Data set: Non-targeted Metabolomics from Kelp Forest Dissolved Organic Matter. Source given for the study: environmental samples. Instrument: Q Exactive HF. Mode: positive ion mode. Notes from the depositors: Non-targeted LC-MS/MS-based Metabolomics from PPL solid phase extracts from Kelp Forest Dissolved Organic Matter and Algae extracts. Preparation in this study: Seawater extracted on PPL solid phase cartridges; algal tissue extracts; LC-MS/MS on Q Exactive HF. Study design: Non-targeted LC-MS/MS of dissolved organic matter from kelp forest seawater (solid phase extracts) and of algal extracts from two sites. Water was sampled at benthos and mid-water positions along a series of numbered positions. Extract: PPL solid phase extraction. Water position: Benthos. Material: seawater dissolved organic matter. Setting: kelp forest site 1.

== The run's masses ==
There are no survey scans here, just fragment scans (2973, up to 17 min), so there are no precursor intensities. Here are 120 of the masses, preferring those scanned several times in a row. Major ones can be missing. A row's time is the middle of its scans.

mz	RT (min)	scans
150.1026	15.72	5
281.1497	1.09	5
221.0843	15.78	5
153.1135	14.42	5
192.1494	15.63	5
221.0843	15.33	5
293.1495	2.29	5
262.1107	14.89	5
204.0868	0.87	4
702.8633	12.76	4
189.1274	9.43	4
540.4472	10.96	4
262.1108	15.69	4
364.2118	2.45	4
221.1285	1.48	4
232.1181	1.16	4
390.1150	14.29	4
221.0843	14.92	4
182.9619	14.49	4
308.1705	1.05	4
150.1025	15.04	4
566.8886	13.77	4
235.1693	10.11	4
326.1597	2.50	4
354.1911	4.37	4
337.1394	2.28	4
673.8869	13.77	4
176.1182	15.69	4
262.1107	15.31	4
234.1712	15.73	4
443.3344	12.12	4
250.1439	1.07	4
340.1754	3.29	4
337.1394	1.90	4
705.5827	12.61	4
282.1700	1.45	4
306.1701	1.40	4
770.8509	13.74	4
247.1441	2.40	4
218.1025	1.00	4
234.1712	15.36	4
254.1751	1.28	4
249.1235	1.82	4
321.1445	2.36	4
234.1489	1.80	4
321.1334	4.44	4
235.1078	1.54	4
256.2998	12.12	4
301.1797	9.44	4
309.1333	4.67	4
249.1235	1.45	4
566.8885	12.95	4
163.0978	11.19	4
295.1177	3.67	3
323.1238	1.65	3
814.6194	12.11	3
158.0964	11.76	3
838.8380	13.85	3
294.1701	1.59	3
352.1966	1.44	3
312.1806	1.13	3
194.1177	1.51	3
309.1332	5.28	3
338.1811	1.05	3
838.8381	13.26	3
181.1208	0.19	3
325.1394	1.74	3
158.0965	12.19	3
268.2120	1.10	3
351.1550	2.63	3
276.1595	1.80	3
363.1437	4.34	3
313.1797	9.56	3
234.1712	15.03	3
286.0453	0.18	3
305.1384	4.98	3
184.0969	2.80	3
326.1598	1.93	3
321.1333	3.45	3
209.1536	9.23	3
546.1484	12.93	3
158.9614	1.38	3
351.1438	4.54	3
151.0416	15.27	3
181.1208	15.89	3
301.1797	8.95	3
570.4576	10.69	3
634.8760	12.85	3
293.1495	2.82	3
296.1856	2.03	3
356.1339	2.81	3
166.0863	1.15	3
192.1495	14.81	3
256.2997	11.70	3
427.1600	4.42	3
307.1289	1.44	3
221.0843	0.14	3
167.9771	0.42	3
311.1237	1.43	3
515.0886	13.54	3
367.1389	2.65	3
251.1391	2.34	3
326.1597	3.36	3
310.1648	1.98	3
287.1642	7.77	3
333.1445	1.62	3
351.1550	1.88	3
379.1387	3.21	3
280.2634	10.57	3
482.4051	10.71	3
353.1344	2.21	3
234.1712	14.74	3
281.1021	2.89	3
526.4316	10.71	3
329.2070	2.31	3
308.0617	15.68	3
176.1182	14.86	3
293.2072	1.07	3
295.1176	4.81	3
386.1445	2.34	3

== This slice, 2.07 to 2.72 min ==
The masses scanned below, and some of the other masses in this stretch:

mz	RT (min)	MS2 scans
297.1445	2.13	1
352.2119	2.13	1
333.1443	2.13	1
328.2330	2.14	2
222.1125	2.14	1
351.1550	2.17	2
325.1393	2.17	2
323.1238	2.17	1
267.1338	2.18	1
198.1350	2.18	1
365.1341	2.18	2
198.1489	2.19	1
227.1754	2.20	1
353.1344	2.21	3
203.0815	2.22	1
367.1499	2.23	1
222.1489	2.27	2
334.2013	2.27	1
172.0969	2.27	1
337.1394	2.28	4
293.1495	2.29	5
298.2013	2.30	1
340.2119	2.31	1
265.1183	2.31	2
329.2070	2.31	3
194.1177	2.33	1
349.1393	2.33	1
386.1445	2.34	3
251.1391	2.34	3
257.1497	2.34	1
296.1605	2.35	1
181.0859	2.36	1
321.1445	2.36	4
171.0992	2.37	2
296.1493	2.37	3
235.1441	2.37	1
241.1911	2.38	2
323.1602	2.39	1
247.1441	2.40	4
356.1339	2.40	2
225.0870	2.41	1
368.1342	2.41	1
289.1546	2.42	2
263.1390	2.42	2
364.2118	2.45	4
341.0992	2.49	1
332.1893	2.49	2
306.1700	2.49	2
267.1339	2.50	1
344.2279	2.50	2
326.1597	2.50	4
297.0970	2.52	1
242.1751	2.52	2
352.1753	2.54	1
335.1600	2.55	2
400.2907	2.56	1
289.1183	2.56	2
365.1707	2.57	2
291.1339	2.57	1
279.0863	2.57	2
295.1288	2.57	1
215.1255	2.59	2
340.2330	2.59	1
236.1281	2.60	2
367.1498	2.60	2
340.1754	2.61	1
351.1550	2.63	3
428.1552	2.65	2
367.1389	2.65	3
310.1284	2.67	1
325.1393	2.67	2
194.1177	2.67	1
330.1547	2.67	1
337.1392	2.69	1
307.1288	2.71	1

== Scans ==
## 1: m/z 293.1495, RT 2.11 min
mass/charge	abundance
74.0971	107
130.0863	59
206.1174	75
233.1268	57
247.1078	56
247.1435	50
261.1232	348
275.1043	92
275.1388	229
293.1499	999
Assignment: Composition C15H21N2O4+; not identified further.
Fragment ions:
293.1499 precursor
261.1232 C14H17N2O3+ loss of CH4O
247.1078 C13H15N2O3+ loss of C2H6O
206.1174 C12H16NO2+ loss of C3H5NO2
130.0863 C6H12NO2+ loss of C9H9NO2
74.0971 C4H12N+

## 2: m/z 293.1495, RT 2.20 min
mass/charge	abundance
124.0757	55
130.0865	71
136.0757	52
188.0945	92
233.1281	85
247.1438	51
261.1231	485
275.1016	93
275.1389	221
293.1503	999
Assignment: Composition C15H21N2O4+; not identified further.
Fragment ions:
293.1503 precursor
275.1389 C15H19N2O3+ loss of H2O
261.1231 C14H17N2O3+ loss of CH4O
247.1438 C14H19N2O2+ loss of CH2O2
233.1281 C13H17N2O2+ loss of C2H4O2
188.0945 C11H12N2O+•
136.0757 C8H10NO+ loss of C7H11NO3
130.0865 C6H12NO2+ loss of C9H9NO2
124.0757 C7H10NO+ loss of C8H11NO3

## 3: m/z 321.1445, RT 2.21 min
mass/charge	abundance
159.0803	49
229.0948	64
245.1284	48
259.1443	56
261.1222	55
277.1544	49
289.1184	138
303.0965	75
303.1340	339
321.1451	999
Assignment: Composition C16H21N2O5+; not identified further.
Fragment ions:
321.1451 precursor
303.1340 C16H19N2O4+ loss of H2O
289.1184 C15H17N2O4+ loss of CH4O
259.1443 C15H19N2O2+ loss of CH2O3
245.1284 C14H17N2O2+ loss of C2H4O3
229.0948 C10H15NO5+•
159.0803 C11H11O+ loss of C5H10N2O4

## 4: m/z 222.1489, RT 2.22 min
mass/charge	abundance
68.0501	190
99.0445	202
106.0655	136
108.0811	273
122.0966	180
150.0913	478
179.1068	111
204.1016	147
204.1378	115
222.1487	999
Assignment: Composition C13H20NO2+; not identified further.
Fragment ions:
222.1487 precursor
179.1068 C11H15O2+ loss of C2H5N
150.0913 C9H12NO+ loss of C4H8O
122.0966 C8H12N+ loss of C5H8O2
108.0811 C7H10N+ loss of C6H10O2
106.0655 C7H8N+ loss of C6H12O2
99.0445 C5H7O2+ loss of C8H13N
68.0501 C4H6N+ loss of C9H14O2

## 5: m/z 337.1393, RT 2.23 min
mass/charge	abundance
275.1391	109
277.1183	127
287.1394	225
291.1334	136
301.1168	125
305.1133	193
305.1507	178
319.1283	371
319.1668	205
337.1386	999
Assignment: Ion C16H21N2O6+, likely [M+H]+ of C16H20N2O6; structure open.

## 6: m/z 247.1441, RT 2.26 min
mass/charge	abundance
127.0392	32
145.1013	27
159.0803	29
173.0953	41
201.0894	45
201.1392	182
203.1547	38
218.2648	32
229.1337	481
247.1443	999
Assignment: Composition C14H19N2O2+; not identified further.
Fragment ions:
247.1443 precursor
229.1337 C14H17N2O+ loss of H2O
203.1547 C13H19N2+ loss of CO2
201.1392 C13H17N2+ loss of CH2O2
159.0803 C11H11O+ loss of C3H8N2O
145.1013 C11H13+ loss of C3H6N2O2

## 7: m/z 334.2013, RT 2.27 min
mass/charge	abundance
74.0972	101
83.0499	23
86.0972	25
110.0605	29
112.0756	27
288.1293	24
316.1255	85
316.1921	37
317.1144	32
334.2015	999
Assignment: Tentative composition C19H28NO4+.
Fragment ions:
334.2015 precursor
316.1921 C19H26NO3+ loss of H2O
112.0756 C6H10NO+
110.0605 C6H8NO+
86.0972 C5H12N+
83.0499 C5H7O+
74.0972 C4H12N+

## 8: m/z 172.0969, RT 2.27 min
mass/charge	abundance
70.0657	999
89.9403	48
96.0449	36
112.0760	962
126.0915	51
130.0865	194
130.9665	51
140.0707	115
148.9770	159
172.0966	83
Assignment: Ion C8H14NO3+, likely [M+H]+ of C8H13NO3; structure open.
Fragment ions:
172.0966 precursor
140.0707 C7H10NO2+ loss of CH4O
130.0865 C6H12NO2+ loss of C2H2O
126.0915 C7H12NO+ loss of CH2O2
112.0760 C6H10NO+ loss of C2H4O2
70.0657 C4H8N+ loss of C4H6O3

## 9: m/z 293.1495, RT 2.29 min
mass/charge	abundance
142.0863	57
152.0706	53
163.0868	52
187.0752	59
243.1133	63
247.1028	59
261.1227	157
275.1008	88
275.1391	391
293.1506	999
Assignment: Ion C15H21N2O4+, likely [M+H]+ of C15H20N2O4; structure open.
Fragment ions:
293.1506 precursor
275.1391 C15H19N2O3+ loss of H2O
243.1133 C14H15N2O2+
187.0752 C12H11O2+ loss of C3H10N2O2
163.0868 C9H11N2O+ loss of C6H10O3
152.0706 C8H10NO2+ loss of C7H11NO2
142.0863 C7H12NO2+ loss of C8H9NO2
Chance of each structure for C15H20N2O4 [M+H]+:
Epiderstatin, CC1CC(C)C(O)=NC1=CC(=O)CC1CC(=O)N=C(O)C1, p=42%
COC1=C(C)C(=O)C2=C(C1=O)C1CN(C)C(O)C(C2)N1C, p=4%
other, p=54%

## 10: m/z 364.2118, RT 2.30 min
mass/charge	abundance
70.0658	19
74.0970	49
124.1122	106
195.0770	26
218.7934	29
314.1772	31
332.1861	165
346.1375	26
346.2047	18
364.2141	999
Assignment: Composition C20H30NO5+; not identified further.
Fragment ions:
364.2141 precursor
332.1861 C19H26NO4+ loss of CH4O
124.1122 C8H14N+
74.0970 C4H12N+
70.0658 C4H8N+

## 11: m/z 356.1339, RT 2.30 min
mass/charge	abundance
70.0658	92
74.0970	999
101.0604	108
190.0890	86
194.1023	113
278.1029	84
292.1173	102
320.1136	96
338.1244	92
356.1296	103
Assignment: Ion C16H22NO8+, likely [M+H]+ of C16H21NO8; structure open.
Fragment ions:
338.1244 C16H20NO7+ loss of H2O
320.1136 C16H18NO6+ loss of 2 H2O
278.1029 C14H16NO5+ loss of C2H6O3
194.1023 C7H16NO5+ loss of C9H6O3
101.0604 C5H9O2+
74.0970 C4H12N+
70.0658 C4H8N+

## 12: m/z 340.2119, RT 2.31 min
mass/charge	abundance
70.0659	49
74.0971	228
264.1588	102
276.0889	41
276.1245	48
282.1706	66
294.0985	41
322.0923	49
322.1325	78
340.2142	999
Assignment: Tentative composition C18H30NO5+.
Fragment ions:
340.2142 precursor
282.1706 C15H24NO4+ loss of C3H6O
74.0971 C4H12N+
70.0659 C4H8N+

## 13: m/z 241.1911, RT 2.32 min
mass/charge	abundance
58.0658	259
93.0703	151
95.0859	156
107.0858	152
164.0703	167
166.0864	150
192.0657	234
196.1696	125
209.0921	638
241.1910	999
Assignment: Tentative composition C13H25N2O2+. This ion alone may not settle the call.
Fragment ions:
241.1910 precursor
196.1696 C12H22NO+ loss of CH3NO
107.0858 C8H11+ loss of C5H14N2O2
95.0859 C7H11+ loss of C6H14N2O2
93.0703 C7H9+ loss of C6H16N2O2
58.0658 C3H8N+ loss of C10H17NO2

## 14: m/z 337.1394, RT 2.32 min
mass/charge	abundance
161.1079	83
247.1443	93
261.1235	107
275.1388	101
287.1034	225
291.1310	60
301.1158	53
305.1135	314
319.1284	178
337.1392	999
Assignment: Composition C16H21N2O6+; not identified further.
Fragment ions:
337.1392 precursor
305.1135 C15H17N2O5+ loss of CH4O
287.1034 C15H15N2O4+
261.1235 C14H17N2O3+ loss of C2H4O3
247.1443 C14H19N2O2+ loss of C2H2O4
161.1079 C10H13N2+ loss of C6H8O6

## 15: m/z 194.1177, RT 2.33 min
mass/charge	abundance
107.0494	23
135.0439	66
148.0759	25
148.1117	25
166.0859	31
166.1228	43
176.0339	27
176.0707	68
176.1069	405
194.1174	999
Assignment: Ion C11H16NO2+, likely [M+H]+ of C11H15NO2; structure open.
Fragment ions:
194.1174 precursor
176.1069 C11H14NO+ loss of H2O
166.1228 C10H16NO+ loss of CO
166.0859 C9H12NO2+ loss of C2H4
148.1117 C10H14N+ loss of CH2O2
148.0759 C9H10NO+ loss of C2H6O
135.0439 C8H7O2+ loss of C3H9N
107.0494 C7H7O+ loss of C4H9NO

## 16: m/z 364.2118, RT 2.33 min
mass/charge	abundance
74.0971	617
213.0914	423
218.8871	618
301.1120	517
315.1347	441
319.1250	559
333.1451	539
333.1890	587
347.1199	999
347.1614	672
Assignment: Tentative composition C20H30NO5+. Much of the strong signal is not assigned to this ion.

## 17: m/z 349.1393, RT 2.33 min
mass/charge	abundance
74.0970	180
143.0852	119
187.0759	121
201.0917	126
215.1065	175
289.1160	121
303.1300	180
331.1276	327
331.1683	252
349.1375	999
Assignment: By mass alone: 74.0970 C4H12N+. No confident formula. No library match.

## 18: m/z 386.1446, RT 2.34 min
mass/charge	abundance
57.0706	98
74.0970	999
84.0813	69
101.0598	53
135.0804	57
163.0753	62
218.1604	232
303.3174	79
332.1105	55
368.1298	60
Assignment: Tentative composition C17H24NO9+. A better scan would help confirm this.
Fragment ions:
163.0753 C10H11O2+
135.0804 C9H11O+
101.0598 C5H9O2+
57.0706 C4H9+

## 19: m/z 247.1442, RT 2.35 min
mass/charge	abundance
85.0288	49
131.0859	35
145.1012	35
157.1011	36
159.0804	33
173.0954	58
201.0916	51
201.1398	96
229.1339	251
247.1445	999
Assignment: Composition C14H19N2O2+; not identified further.
Fragment ions:
247.1445 precursor
229.1339 C14H17N2O+ loss of H2O
201.1398 C13H17N2+ loss of CH2O2
201.0916 C13H13O2+ loss of CH6N2
159.0804 C11H11O+ loss of C3H8N2O
157.1011 C12H13+ loss of C2H6N2O2
145.1012 C11H13+ loss of C3H6N2O2
131.0859 C10H11+ loss of C4H8N2O2
85.0288 C4H5O2+ loss of C10H14N2

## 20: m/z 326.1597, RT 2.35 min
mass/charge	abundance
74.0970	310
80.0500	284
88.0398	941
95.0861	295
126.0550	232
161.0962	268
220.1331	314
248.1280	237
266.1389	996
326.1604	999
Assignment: Ion C16H24NO6+, likely [M+H]+ of C16H23NO6; structure open. Likely class: Carboxylic acids and derivatives.
Fragment ions:
326.1604 precursor
266.1389 C14H20NO4+ loss of C2H4O2
248.1280 C14H18NO3+ loss of C2H6O3
220.1331 C13H18NO2+ loss of C3H6O4
161.0962 C11H13O+ loss of C5H11NO5
126.0550 C6H8NO2+
95.0861 C7H11+
88.0398 C3H6NO2+
80.0500 C5H6N+
74.0970 C4H12N+

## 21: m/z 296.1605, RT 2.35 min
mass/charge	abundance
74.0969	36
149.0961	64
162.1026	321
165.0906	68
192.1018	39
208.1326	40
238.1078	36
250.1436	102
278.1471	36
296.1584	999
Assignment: By mass alone: 162.1026 C9H12N3+, 149.0961 C10H13O+, 74.0969 C4H12N+. No confident formula. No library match.

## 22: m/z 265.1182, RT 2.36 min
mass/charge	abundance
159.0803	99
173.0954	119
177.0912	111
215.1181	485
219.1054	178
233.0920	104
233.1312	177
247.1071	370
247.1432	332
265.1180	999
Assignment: Ion C13H17N2O4+, likely [M+H]+ of C13H16N2O4; structure open.

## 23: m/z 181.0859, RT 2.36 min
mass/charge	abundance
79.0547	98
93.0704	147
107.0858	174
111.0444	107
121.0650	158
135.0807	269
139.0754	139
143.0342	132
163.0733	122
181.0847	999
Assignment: Losses from the precursor: C2H2O to 139.0754, CH2O2 to 135.0807, C2H4O2 to 121.0650, C2H2O3 to 107.0858. Tentative formulas, best first: C10H13O3+, score 0.87. If right, neutral C10H12O3, [M+H]+. If C10H13O3+: assigned product ions: 139.0754 C8H11O2+, 135.0807 C9H11O+, 121.0650 C8H9O+, 111.0444 C6H7O2+, 107.0858 C8H11+, 93.0704 C7H9+, 79.0547 C6H7+. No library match.

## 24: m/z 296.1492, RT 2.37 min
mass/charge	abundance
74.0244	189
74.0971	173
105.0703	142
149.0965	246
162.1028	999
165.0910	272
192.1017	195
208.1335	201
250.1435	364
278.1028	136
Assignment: Losses from the precursor: CH2O2 to 250.1435. By mass alone: 162.1028 C9H12N3+, 149.0965 C10H13O+, 105.0703 C8H9+, 74.0971 C4H12N+. No confident formula. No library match.

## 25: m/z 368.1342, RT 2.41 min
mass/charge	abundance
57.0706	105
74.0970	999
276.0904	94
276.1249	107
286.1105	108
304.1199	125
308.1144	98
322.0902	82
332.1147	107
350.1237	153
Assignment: Tentative composition C17H22NO8+.
Fragment ions:
350.1237 C17H20NO7+ loss of H2O
332.1147 C17H18NO6+ loss of 2 H2O
308.1144 C15H18NO6+ loss of C2H4O2
74.0970 C4H12N+
57.0706 C4H9+

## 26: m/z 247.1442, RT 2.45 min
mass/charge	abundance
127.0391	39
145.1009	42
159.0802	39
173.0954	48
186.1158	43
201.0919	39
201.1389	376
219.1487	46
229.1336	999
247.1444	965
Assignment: Composition C14H19N2O2+; not identified further.
Fragment ions:
247.1444 precursor
229.1336 C14H17N2O+ loss of H2O
201.1389 C13H17N2+ loss of CH2O2
145.1009 C11H13+ loss of C3H6N2O2

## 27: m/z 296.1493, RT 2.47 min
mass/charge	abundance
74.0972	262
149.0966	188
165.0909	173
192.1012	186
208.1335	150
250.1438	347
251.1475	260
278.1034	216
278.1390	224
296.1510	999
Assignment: Composition C15H22NO5+; not identified further.
Fragment ions:
296.1510 precursor
278.1390 C15H20NO4+ loss of H2O
250.1438 C14H20NO3+ loss of CH2O2
208.1335 C12H18NO2+ loss of C3H4O3
165.0909 C10H13O2+ loss of C5H9NO3
149.0966 C10H13O+ loss of C5H9NO4
74.0972 C4H12N+

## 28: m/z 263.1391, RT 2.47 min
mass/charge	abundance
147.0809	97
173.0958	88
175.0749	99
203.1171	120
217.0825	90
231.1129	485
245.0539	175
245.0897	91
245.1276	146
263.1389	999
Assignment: Composition C14H19N2O3+; not identified further.
Fragment ions:
263.1389 precursor
231.1129 C13H15N2O2+ loss of CH4O
175.0749 C11H11O2+ loss of C3H8N2O
173.0958 C12H13O+ loss of C2H6N2O2
147.0809 C10H11O+ loss of C4H8N2O2

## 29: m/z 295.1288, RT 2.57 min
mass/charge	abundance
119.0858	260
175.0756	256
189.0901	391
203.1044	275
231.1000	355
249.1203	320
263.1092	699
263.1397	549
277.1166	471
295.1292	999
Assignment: Composition C14H19N2O5+; not identified further. A better scan would help confirm this.
Fragment ions:
295.1292 precursor
175.0756 C11H11O2+ loss of C3H8N2O3
119.0858 C9H11+ loss of C5H8N2O5

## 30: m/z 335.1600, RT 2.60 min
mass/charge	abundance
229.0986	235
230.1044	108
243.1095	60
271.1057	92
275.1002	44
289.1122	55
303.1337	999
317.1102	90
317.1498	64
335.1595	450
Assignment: Composition C17H23N2O5+; not identified further.

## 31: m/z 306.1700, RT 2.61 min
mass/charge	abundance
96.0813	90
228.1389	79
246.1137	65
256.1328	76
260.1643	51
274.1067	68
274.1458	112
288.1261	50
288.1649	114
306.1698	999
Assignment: Ion C17H24NO4+, likely [M+H]+ of C17H23NO4; structure open.
Fragment ions:
306.1698 precursor
260.1643 C16H22NO2+ loss of CH2O2
246.1137 C14H16NO3+ loss of C3H8O
228.1389 C15H18NO+ loss of C2H6O3
96.0813 C6H10N+

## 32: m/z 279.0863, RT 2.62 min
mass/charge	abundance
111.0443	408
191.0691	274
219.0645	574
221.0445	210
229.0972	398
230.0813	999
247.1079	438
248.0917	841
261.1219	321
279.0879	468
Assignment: Composition C14H15O6+; not identified further. A better scan would help confirm this.

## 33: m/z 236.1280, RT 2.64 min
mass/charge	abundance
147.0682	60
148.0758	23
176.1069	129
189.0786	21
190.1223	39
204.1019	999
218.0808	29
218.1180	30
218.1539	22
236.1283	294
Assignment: Composition C13H18NO3+; not identified further.
Fragment ions:
236.1283 precursor
204.1019 C12H14NO2+ loss of CH4O
176.1069 C11H14NO+ loss of C2H4O2

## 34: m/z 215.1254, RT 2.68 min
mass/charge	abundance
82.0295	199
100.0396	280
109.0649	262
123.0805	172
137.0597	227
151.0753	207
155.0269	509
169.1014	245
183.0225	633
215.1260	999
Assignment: Composition C9H20NaO4+; not identified further. This ion alone may not settle the call. Much of the strong signal is not assigned to this ion.

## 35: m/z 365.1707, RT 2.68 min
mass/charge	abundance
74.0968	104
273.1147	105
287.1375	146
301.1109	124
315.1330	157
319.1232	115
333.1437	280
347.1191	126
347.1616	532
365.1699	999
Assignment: Tentative composition C18H25N2O6+. A better scan would help confirm this.
Fragment ions:
365.1699 precursor
347.1616 C18H23N2O5+ loss of H2O
287.1375 C13H21NO6+•
74.0968 C4H12N+

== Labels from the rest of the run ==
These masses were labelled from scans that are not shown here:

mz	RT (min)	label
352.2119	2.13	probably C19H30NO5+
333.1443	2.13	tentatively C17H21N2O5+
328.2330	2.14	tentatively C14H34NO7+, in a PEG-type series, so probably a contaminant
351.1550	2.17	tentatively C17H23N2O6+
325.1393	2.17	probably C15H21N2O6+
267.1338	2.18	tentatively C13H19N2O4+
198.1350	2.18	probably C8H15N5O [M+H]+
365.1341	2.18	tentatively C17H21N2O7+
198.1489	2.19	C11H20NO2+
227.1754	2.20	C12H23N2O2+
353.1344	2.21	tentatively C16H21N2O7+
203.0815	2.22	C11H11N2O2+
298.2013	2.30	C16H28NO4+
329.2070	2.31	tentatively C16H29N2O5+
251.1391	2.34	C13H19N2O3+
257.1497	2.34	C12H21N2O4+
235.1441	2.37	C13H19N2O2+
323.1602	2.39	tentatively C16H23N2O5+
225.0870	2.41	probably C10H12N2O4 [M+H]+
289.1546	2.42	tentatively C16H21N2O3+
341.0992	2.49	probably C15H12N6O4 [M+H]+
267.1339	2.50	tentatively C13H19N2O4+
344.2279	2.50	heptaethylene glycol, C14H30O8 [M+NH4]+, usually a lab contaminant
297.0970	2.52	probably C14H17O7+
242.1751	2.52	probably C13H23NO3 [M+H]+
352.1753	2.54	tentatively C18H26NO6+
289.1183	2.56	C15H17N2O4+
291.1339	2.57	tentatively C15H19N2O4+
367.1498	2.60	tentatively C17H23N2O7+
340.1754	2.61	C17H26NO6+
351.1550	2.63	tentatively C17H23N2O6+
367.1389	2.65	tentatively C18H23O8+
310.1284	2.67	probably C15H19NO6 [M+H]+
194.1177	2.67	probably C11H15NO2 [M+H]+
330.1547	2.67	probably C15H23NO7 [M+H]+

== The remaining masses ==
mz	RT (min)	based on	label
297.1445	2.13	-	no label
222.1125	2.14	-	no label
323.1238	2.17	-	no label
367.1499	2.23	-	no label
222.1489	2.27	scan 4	C13H20NO2+
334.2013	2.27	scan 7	tentatively C19H28NO4+
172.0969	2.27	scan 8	probably C8H13NO3 [M+H]+
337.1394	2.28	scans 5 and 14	probably C16H20N2O6 [M+H]+
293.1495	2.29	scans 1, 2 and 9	probably C15H20N2O4 [M+H]+
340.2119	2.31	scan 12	tentatively C18H30NO5+
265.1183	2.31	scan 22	probably C13H16N2O4 [M+H]+
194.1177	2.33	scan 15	probably C11H15NO2 [M+H]+
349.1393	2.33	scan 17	no label
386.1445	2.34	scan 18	tentatively C17H24NO9+
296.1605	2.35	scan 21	no label
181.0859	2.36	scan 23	no label
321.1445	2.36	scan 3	C16H21N2O5+
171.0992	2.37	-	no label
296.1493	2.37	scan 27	C15H22NO5+
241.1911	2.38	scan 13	tentatively C13H25N2O2+
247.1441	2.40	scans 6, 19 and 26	C14H19N2O2+
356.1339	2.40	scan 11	probably C16H21NO8 [M+H]+
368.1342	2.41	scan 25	tentatively C17H22NO8+
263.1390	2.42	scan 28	C14H19N2O3+
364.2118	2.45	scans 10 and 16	C20H30NO5+
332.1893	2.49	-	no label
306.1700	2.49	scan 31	probably C17H23NO4 [M+H]+
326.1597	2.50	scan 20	probably C16H23NO6 [M+H]+
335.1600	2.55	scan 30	probably C17H23N2O5+
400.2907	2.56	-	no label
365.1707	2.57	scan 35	tentatively C18H25N2O6+
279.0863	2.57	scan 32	probably C14H15O6+
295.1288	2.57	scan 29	probably C14H19N2O5+
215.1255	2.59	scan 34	probably C9H20NaO4+ (the spectrum may be mixed)
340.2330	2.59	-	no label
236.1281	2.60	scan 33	C13H18NO3+
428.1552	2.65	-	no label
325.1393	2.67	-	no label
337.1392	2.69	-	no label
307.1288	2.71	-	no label